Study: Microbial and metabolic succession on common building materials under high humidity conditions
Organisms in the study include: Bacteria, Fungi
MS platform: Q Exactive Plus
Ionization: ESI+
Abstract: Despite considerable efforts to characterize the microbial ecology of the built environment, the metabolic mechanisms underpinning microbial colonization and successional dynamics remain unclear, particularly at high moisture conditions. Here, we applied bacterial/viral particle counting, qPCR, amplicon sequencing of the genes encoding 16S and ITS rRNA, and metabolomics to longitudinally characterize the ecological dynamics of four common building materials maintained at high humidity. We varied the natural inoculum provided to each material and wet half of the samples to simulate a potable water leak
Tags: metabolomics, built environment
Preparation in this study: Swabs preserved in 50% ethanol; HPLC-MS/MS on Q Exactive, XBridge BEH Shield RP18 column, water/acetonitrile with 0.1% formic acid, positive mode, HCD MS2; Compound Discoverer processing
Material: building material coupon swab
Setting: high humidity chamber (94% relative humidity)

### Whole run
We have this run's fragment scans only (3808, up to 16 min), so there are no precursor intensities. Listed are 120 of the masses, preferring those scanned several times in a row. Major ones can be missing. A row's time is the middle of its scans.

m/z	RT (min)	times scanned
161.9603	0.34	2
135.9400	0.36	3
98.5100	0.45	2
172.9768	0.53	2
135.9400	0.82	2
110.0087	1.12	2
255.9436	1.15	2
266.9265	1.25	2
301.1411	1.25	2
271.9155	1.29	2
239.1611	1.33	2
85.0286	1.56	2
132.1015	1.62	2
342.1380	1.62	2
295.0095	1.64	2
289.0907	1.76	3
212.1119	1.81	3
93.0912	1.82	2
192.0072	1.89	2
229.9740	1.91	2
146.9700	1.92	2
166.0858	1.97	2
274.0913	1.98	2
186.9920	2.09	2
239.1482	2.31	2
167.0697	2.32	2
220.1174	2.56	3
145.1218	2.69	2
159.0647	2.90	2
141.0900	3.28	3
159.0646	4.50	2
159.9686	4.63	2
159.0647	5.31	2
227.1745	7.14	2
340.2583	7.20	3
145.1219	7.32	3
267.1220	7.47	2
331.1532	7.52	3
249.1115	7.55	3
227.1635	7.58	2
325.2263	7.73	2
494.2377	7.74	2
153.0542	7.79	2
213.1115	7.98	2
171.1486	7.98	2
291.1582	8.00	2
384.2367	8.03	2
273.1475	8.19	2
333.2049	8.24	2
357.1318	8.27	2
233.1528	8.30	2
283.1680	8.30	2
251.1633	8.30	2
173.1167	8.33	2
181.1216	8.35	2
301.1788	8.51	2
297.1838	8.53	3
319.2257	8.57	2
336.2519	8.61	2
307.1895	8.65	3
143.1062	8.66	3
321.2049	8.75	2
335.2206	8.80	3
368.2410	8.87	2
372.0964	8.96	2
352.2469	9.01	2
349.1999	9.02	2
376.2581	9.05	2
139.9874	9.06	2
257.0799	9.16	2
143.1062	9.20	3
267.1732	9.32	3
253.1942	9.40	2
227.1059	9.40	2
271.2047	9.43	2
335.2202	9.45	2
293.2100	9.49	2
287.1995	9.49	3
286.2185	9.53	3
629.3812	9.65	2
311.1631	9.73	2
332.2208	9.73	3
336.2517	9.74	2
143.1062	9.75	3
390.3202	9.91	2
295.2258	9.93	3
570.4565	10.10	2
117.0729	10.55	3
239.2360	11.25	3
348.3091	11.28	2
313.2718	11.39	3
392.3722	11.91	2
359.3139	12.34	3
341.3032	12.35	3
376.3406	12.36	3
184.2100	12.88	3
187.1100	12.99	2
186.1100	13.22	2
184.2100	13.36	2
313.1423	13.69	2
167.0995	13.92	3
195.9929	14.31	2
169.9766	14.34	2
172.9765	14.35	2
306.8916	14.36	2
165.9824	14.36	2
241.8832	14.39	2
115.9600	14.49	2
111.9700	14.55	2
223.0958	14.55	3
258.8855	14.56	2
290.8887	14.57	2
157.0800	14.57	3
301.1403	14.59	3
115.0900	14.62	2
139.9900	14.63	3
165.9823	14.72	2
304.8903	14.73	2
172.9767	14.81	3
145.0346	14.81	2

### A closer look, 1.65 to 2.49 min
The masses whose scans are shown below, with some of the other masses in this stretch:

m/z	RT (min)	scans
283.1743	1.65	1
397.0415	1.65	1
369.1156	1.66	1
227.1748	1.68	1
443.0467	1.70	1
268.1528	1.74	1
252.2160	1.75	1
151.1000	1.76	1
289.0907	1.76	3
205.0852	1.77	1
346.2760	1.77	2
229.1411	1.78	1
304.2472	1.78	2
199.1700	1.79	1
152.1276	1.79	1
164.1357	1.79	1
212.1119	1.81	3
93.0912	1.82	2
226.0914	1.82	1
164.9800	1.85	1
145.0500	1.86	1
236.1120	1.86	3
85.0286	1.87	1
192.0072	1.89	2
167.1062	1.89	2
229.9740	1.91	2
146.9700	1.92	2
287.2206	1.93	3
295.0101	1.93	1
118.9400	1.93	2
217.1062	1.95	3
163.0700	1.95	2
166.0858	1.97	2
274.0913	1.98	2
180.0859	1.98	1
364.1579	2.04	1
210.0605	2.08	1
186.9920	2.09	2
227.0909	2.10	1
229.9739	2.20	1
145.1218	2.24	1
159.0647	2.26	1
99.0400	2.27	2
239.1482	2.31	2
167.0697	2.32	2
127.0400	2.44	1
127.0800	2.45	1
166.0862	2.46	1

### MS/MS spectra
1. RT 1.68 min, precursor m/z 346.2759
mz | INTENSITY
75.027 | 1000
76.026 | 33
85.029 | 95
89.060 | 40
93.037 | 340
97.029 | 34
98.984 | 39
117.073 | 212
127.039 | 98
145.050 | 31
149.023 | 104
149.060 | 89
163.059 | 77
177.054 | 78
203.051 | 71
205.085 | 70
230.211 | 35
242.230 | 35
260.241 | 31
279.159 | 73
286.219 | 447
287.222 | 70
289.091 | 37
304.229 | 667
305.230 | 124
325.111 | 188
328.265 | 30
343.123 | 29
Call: Precursor loses C3H6 to 304.229. Fragments with one fitting formula: 127.039 C6H7O3+, 85.029 C4H5O2+. Candidate ion formulas, none certain: C19H40NO2S+ 0.26.

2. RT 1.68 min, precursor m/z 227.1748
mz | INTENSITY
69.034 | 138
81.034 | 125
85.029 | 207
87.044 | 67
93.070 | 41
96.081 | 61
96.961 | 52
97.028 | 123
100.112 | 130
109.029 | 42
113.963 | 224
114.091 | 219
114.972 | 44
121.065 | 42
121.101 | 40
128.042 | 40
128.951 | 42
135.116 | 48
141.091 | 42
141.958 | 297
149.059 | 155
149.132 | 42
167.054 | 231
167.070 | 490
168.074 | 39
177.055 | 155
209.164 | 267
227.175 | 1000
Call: C12H23N2O2+; most likely C12H22N2O2 as [M+H]+. No structure assigned.

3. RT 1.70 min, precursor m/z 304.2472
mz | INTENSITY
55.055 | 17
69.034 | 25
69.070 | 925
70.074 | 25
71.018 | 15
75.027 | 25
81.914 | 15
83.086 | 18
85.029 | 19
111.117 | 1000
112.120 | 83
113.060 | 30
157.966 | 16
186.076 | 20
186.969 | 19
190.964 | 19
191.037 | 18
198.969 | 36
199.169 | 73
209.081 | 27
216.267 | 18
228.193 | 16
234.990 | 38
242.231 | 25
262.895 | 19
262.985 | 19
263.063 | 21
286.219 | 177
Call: Likely 2,2,4-Trimethyl-1,3-pentadienol diisobutyrate, CC(C)C(=O)OCC(C)(C)C(OC(=O)C(C)C)C(C)C (C16H30O4, [M+NH4]+). Likely class: Carboxylic acids and derivatives.
Peaks: m/z 69.070 C5H9+; m/z 111.117 C8H15+ loss of C8H19NO4; m/z 199.169 C12H23O2+ loss of C4H11NO2
Ranked candidates for C16H30O4 [M+NH4]+: 2,2,4-Trimethyl-1,3-pentadienol diisobutyrate, CC(C)C(=O)OCC(C)(C)C(OC(=O)C(C)C)C(C)C (0.87); not listed (0.13)

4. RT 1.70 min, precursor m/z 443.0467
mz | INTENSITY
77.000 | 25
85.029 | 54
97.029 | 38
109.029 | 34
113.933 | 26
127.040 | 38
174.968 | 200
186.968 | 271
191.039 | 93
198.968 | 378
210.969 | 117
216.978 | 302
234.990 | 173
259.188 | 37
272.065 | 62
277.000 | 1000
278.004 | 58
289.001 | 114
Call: Fragments with one fitting formula: 85.029 C4H5O2+.

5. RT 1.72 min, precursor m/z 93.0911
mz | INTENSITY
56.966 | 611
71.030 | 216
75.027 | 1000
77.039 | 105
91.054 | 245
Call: Unassigned.

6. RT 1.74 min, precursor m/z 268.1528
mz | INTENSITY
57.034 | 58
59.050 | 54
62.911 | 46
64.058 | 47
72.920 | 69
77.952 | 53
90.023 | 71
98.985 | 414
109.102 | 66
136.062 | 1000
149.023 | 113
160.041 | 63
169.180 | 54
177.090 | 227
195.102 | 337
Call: Best ion formula, uncertain: C14H22NO4+. This scan alone may not settle the call.

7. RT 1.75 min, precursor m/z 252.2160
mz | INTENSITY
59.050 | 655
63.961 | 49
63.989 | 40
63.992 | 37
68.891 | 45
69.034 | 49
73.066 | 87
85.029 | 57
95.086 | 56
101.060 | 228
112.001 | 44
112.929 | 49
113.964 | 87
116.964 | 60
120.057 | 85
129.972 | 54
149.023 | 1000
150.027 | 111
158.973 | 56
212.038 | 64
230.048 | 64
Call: Unassigned.

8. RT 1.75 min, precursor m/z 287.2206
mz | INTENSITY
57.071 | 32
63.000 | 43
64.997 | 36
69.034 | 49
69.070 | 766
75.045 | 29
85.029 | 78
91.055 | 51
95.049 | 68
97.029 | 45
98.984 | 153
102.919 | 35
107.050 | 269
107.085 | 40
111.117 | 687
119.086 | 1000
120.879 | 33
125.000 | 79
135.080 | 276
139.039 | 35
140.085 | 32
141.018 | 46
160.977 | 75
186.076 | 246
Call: Likely 2,2,4-Trimethyl-1,3-pentadienol diisobutyrate, CC(C)C(=O)OCC(C)(C)C(OC(=O)C(C)C)C(C)C (C16H30O4, [M+H]+).
Peaks: m/z 69.034 C4H5O+; m/z 69.070 C5H9+; m/z 85.029 C4H5O2+; m/z 91.055 C7H7+; m/z 95.049 C6H7O+; m/z 97.029 C5H5O2+; m/z 107.050 C7H7O+; m/z 111.117 C8H15+ loss of C8H16O4; m/z 119.086 C9H11+; m/z 135.080 C9H11O+
Ranked candidates for C16H30O4 [M+H]+: 2,2,4-Trimethyl-1,3-pentadienol diisobutyrate, CC(C)C(=O)OCC(C)(C)C(OC(=O)C(C)C)C(C)C (0.79); not listed (0.21)

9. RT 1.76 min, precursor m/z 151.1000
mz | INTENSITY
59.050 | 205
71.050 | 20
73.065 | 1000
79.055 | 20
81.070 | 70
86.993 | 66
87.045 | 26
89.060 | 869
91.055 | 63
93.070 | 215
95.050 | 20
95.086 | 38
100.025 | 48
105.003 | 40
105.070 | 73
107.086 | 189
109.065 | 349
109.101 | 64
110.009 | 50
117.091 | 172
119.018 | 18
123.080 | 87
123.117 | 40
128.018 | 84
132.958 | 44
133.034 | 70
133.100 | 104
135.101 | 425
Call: Fragments with one fitting formula: 109.101 C8H13+, 109.065 C7H9O+, 107.086 C8H11+, 105.070 C8H9+, 93.070 C7H9+, 91.055 C7H7+, 81.070 C6H9+.

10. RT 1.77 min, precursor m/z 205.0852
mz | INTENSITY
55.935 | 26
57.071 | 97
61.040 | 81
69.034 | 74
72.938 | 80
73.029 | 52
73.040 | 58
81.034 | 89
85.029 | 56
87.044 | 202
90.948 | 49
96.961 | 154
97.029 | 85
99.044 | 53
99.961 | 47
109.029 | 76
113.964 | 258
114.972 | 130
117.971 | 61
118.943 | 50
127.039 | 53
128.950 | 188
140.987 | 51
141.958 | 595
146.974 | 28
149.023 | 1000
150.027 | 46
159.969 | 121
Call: Likely Monobutyl phthalate, CCCCOC(=O)c1ccccc1C(=O)O (C12H14O4, [M+H-H2O]+). Much of the strong signal is not assigned to this ion.

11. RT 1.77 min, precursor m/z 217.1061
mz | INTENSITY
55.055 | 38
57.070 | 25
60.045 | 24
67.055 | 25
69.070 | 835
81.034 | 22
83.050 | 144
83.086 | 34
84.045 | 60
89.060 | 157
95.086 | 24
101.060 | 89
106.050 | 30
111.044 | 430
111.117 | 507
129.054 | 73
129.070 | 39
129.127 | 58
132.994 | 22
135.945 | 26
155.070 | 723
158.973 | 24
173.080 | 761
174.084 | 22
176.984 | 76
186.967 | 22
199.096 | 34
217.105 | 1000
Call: Candidate ion formulas, none certain: C10H17O5+ 0.87. Top candidate: [M+H]+ of C10H16O5. Assuming C10H17O5+: peaks explained: 199.096 C10H15O4+, 173.080 C8H13O4+, 155.070 C8H11O3+, 129.127 C8H17O+, 129.054 C6H9O3+, 111.117 C8H15+, 111.044 C6H7O2+, 101.060 C5H9O2+, 89.060 C4H9O2+, 83.086 C6H11+, 83.050 C5H7O+, 69.070 C5H9+, 55.055 C4H7+. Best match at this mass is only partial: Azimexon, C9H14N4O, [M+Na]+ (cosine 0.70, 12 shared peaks).

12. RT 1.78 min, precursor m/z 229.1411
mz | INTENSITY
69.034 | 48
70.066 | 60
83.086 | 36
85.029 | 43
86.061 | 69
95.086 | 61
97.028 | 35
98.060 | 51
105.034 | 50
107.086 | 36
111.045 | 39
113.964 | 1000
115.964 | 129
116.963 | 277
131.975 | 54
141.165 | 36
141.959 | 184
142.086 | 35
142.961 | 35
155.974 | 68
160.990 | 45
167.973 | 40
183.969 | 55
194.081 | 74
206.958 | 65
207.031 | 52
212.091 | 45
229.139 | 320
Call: The ion is C10H22NaO4+. This ion alone may not settle the call. Much of the strong signal is not assigned to this ion.

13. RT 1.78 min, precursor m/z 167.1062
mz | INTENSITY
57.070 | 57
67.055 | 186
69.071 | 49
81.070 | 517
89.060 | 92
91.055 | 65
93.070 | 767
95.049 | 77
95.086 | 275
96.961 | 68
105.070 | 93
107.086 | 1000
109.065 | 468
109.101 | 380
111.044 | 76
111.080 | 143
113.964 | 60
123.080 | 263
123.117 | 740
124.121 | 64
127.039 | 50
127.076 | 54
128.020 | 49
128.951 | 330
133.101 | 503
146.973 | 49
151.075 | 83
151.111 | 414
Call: C10H15O2+; most likely C10H14O2 as [M+H]+. No structure assigned.
Peaks: m/z 57.070 C4H9+ loss of C6H6O2; m/z 67.055 C5H7+ loss of C5H8O2; m/z 69.071 C5H9+ loss of C5H6O2; m/z 81.070 C6H9+ loss of C4H6O2; m/z 91.055 C7H7+ loss of C3H8O2; m/z 93.070 C7H9+ loss of C3H6O2; m/z 95.049 C6H7O+ loss of C4H8O; m/z 95.086 C7H11+ loss of C3H4O2; m/z 105.070 C8H9+ loss of C2H6O2; m/z 107.086 C8H11+ loss of C2H4O2; m/z 109.065 C7H9O+ loss of C3H6O; m/z 109.101 C8H13+ loss of C2H2O2; m/z 111.044 C6H7O2+ loss of C4H8; m/z 111.080 C7H11O+ loss of C3H4O; m/z 123.080 C8H11O+ loss of C2H4O; m/z 123.117 C9H15+ loss of CO2; m/z 127.076 C7H11O2+ loss of C3H4; m/z 151.075 C9H11O2+ loss of CH4
Ranked candidates for C10H14O2 [M+H]+: Nepetalactone, CC1=COC(=O)C2C(C)CCC12 (0.07); Wine lactone, CC1=CC2OC(=O)C(C)C2CC1 (0.04); not listed (0.89)

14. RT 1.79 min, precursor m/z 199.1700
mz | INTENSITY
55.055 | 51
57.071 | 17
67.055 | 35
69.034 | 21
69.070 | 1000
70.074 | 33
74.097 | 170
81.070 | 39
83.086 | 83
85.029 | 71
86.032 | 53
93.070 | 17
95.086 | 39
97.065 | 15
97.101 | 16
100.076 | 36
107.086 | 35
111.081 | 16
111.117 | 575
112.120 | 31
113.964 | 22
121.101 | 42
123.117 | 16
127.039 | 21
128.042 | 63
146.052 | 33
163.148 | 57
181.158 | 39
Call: C12H23O2+; most likely C12H22O2 as [M+H]+. No structure assigned.
Peaks: m/z 55.055 C4H7+ loss of C8H16O2; m/z 69.070 C5H9+ loss of C7H14O2; m/z 83.086 C6H11+ loss of C6H12O2; m/z 85.029 C4H5O2+ loss of C8H18; m/z 111.117 C8H15+ loss of C4H8O2; m/z 121.101 C9H13+; m/z 163.148 C12H19+ loss of 2 H2O

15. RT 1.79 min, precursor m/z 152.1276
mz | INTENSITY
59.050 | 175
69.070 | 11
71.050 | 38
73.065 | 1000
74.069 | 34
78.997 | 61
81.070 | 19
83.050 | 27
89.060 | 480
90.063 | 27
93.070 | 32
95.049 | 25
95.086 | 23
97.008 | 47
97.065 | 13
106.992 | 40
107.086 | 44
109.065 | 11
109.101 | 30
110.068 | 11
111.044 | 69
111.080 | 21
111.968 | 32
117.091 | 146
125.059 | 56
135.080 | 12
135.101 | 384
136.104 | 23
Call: [M+NH4]+ of C6H14O3; a weak lead is 2-(2-Ethoxyethoxy)ethanol, CCOCCOCCO or something close to it.
Peaks: m/z 59.050 C3H7O+; m/z 73.065 C4H9O+; m/z 89.060 C4H9O2+; m/z 117.091 C6H13O2+ loss of H2O + NH3; m/z 135.101 C6H15O3+ loss of NH3
Ranked candidates for C6H14O3 [M+NH4]+: 2-(2-Ethoxyethoxy)ethanol, CCOCCOCCO (0.39); not listed (0.61)

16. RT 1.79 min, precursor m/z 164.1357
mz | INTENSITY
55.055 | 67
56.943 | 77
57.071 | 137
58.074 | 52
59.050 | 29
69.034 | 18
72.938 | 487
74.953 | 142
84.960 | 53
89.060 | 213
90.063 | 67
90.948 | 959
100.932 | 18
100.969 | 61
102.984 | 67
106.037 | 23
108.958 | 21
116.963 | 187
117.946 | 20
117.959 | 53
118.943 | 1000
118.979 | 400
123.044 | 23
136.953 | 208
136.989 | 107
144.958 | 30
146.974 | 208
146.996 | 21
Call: Best ion formula, uncertain: C8H19O3+. The selected precursor is its M+1 isotope peak.

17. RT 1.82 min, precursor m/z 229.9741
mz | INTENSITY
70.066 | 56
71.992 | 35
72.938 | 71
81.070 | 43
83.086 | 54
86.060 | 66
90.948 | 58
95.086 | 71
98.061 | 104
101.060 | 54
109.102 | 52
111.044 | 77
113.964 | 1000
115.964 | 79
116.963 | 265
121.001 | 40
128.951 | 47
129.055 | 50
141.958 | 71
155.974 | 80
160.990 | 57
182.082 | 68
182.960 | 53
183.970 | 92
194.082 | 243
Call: Likely inorganic or metal-containing ion.

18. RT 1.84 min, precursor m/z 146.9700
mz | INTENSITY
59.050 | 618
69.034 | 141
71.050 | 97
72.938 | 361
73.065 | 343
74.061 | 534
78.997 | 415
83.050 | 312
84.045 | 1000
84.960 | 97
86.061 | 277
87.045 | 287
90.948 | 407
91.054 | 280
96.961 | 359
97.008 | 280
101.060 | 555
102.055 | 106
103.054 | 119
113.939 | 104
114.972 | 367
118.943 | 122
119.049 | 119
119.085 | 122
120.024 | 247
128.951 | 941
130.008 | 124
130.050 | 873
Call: No confident match or formula.

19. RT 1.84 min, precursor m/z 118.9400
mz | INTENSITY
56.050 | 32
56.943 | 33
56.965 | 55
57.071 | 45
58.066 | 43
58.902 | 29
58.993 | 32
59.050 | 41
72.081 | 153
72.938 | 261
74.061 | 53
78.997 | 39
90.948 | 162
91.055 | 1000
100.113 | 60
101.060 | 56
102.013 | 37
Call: No confident match or formula.

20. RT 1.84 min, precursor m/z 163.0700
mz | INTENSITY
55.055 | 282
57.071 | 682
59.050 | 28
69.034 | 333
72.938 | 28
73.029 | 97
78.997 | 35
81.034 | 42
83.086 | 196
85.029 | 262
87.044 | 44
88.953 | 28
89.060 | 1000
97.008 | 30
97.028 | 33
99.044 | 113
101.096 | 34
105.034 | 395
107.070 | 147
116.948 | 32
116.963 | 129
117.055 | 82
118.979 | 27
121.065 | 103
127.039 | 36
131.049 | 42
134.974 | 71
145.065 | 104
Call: Fragments with one fitting formula: 117.055 C5H9O3+, 107.070 C4H11O3+, 89.060 C4H9O2+, 85.029 C4H5O2+, 73.029 C3H5O2+. Often a marker: 89.060 (polyethylene glycol unit); isomers are possible.

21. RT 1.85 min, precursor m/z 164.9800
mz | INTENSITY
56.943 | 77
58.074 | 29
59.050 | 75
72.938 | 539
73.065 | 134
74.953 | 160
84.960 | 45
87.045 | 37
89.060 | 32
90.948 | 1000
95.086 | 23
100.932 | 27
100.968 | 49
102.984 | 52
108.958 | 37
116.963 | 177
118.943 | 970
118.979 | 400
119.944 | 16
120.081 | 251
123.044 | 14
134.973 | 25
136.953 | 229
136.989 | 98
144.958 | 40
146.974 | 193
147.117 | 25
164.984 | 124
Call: Likely inorganic or metal-containing ion.

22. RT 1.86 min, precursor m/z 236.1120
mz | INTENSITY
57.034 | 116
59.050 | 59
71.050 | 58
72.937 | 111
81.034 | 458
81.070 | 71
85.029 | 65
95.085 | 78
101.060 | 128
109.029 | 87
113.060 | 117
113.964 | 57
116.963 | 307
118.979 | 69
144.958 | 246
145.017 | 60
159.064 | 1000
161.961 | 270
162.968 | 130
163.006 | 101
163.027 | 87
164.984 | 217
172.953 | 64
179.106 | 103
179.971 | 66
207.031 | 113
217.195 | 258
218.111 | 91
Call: The ion is C9H18NO6+.

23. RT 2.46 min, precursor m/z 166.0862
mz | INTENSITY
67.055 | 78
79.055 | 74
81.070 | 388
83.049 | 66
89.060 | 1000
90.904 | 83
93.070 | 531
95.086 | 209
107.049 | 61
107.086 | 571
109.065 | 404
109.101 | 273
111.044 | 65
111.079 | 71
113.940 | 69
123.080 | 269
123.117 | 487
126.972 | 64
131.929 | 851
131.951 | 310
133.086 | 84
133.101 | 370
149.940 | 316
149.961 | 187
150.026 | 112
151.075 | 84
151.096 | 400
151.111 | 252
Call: The ion is C9H12NO2+. Much of the strong signal is not assigned to this ion.

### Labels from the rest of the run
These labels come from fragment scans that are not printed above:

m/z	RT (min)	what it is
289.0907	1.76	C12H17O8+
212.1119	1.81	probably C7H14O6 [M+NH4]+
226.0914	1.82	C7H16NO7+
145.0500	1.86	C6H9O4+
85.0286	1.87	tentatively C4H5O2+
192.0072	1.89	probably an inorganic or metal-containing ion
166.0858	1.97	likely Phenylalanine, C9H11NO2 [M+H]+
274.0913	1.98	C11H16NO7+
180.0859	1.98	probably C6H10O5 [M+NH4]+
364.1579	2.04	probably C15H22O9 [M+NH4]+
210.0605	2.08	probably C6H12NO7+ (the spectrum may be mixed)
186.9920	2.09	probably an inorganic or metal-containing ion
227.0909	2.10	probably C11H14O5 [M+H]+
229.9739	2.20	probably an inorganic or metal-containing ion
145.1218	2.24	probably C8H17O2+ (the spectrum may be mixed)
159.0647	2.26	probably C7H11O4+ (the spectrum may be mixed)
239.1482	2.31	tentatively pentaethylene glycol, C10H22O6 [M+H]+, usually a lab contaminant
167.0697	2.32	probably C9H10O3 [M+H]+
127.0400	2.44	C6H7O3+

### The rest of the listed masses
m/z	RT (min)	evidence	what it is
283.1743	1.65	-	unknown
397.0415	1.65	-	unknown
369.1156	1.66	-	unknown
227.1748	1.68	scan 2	probably C12H22N2O2 [M+H]+
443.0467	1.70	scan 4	unknown
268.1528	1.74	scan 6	tentatively C14H22NO4+
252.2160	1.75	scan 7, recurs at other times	unknown (perhaps background, or a peak's tail)
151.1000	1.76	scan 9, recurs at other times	unknown (perhaps background, or a peak's tail)
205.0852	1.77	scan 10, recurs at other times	likely Monobutyl phthalate, C12H14O4 [M+H-H2O]+ (the spectrum may be mixed), usually a lab contaminant (perhaps background, or a peak's tail)
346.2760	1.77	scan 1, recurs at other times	unknown (perhaps background, or a peak's tail)
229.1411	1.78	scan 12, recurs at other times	probably C10H22NaO4+ (the spectrum may be mixed) (perhaps background, or a peak's tail)
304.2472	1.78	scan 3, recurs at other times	likely 2,2,4-Trimethyl-1,3-pentadienol diisobutyrate, C16H30O4 [M+NH4]+, usually a lab contaminant (perhaps background, or a peak's tail)
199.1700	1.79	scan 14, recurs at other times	probably C12H22O2 [M+H]+ (perhaps background, or a peak's tail)
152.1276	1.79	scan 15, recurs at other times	tentatively 2-(2-Ethoxyethoxy)ethanol or an isomer, C6H14O3 [M+NH4]+, usually a lab contaminant (perhaps background, or a peak's tail)
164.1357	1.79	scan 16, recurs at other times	perhaps an isotope peak of C8H19O3+ (perhaps background, or a peak's tail)
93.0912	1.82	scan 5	unknown
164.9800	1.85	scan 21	probably an inorganic or metal-containing ion
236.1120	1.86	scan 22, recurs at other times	probably C9H18NO6+ (perhaps background, or a peak's tail)
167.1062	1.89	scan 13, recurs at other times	probably C10H14O2 [M+H]+ (perhaps background, or a peak's tail)
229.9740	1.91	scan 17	probably an inorganic or metal-containing ion
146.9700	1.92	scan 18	unknown
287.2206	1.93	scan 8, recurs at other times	likely 2,2,4-Trimethyl-1,3-pentadienol diisobutyrate, C16H30O4 [M+H]+, usually a lab contaminant (perhaps background, or a peak's tail)
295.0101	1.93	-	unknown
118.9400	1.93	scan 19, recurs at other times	unknown (perhaps background, or a peak's tail)
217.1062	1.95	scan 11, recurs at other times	unknown (perhaps background, or a peak's tail)
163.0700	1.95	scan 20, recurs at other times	unknown (perhaps background, or a peak's tail)
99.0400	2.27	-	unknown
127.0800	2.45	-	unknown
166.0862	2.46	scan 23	probably C9H12NO2+ (the spectrum may be mixed)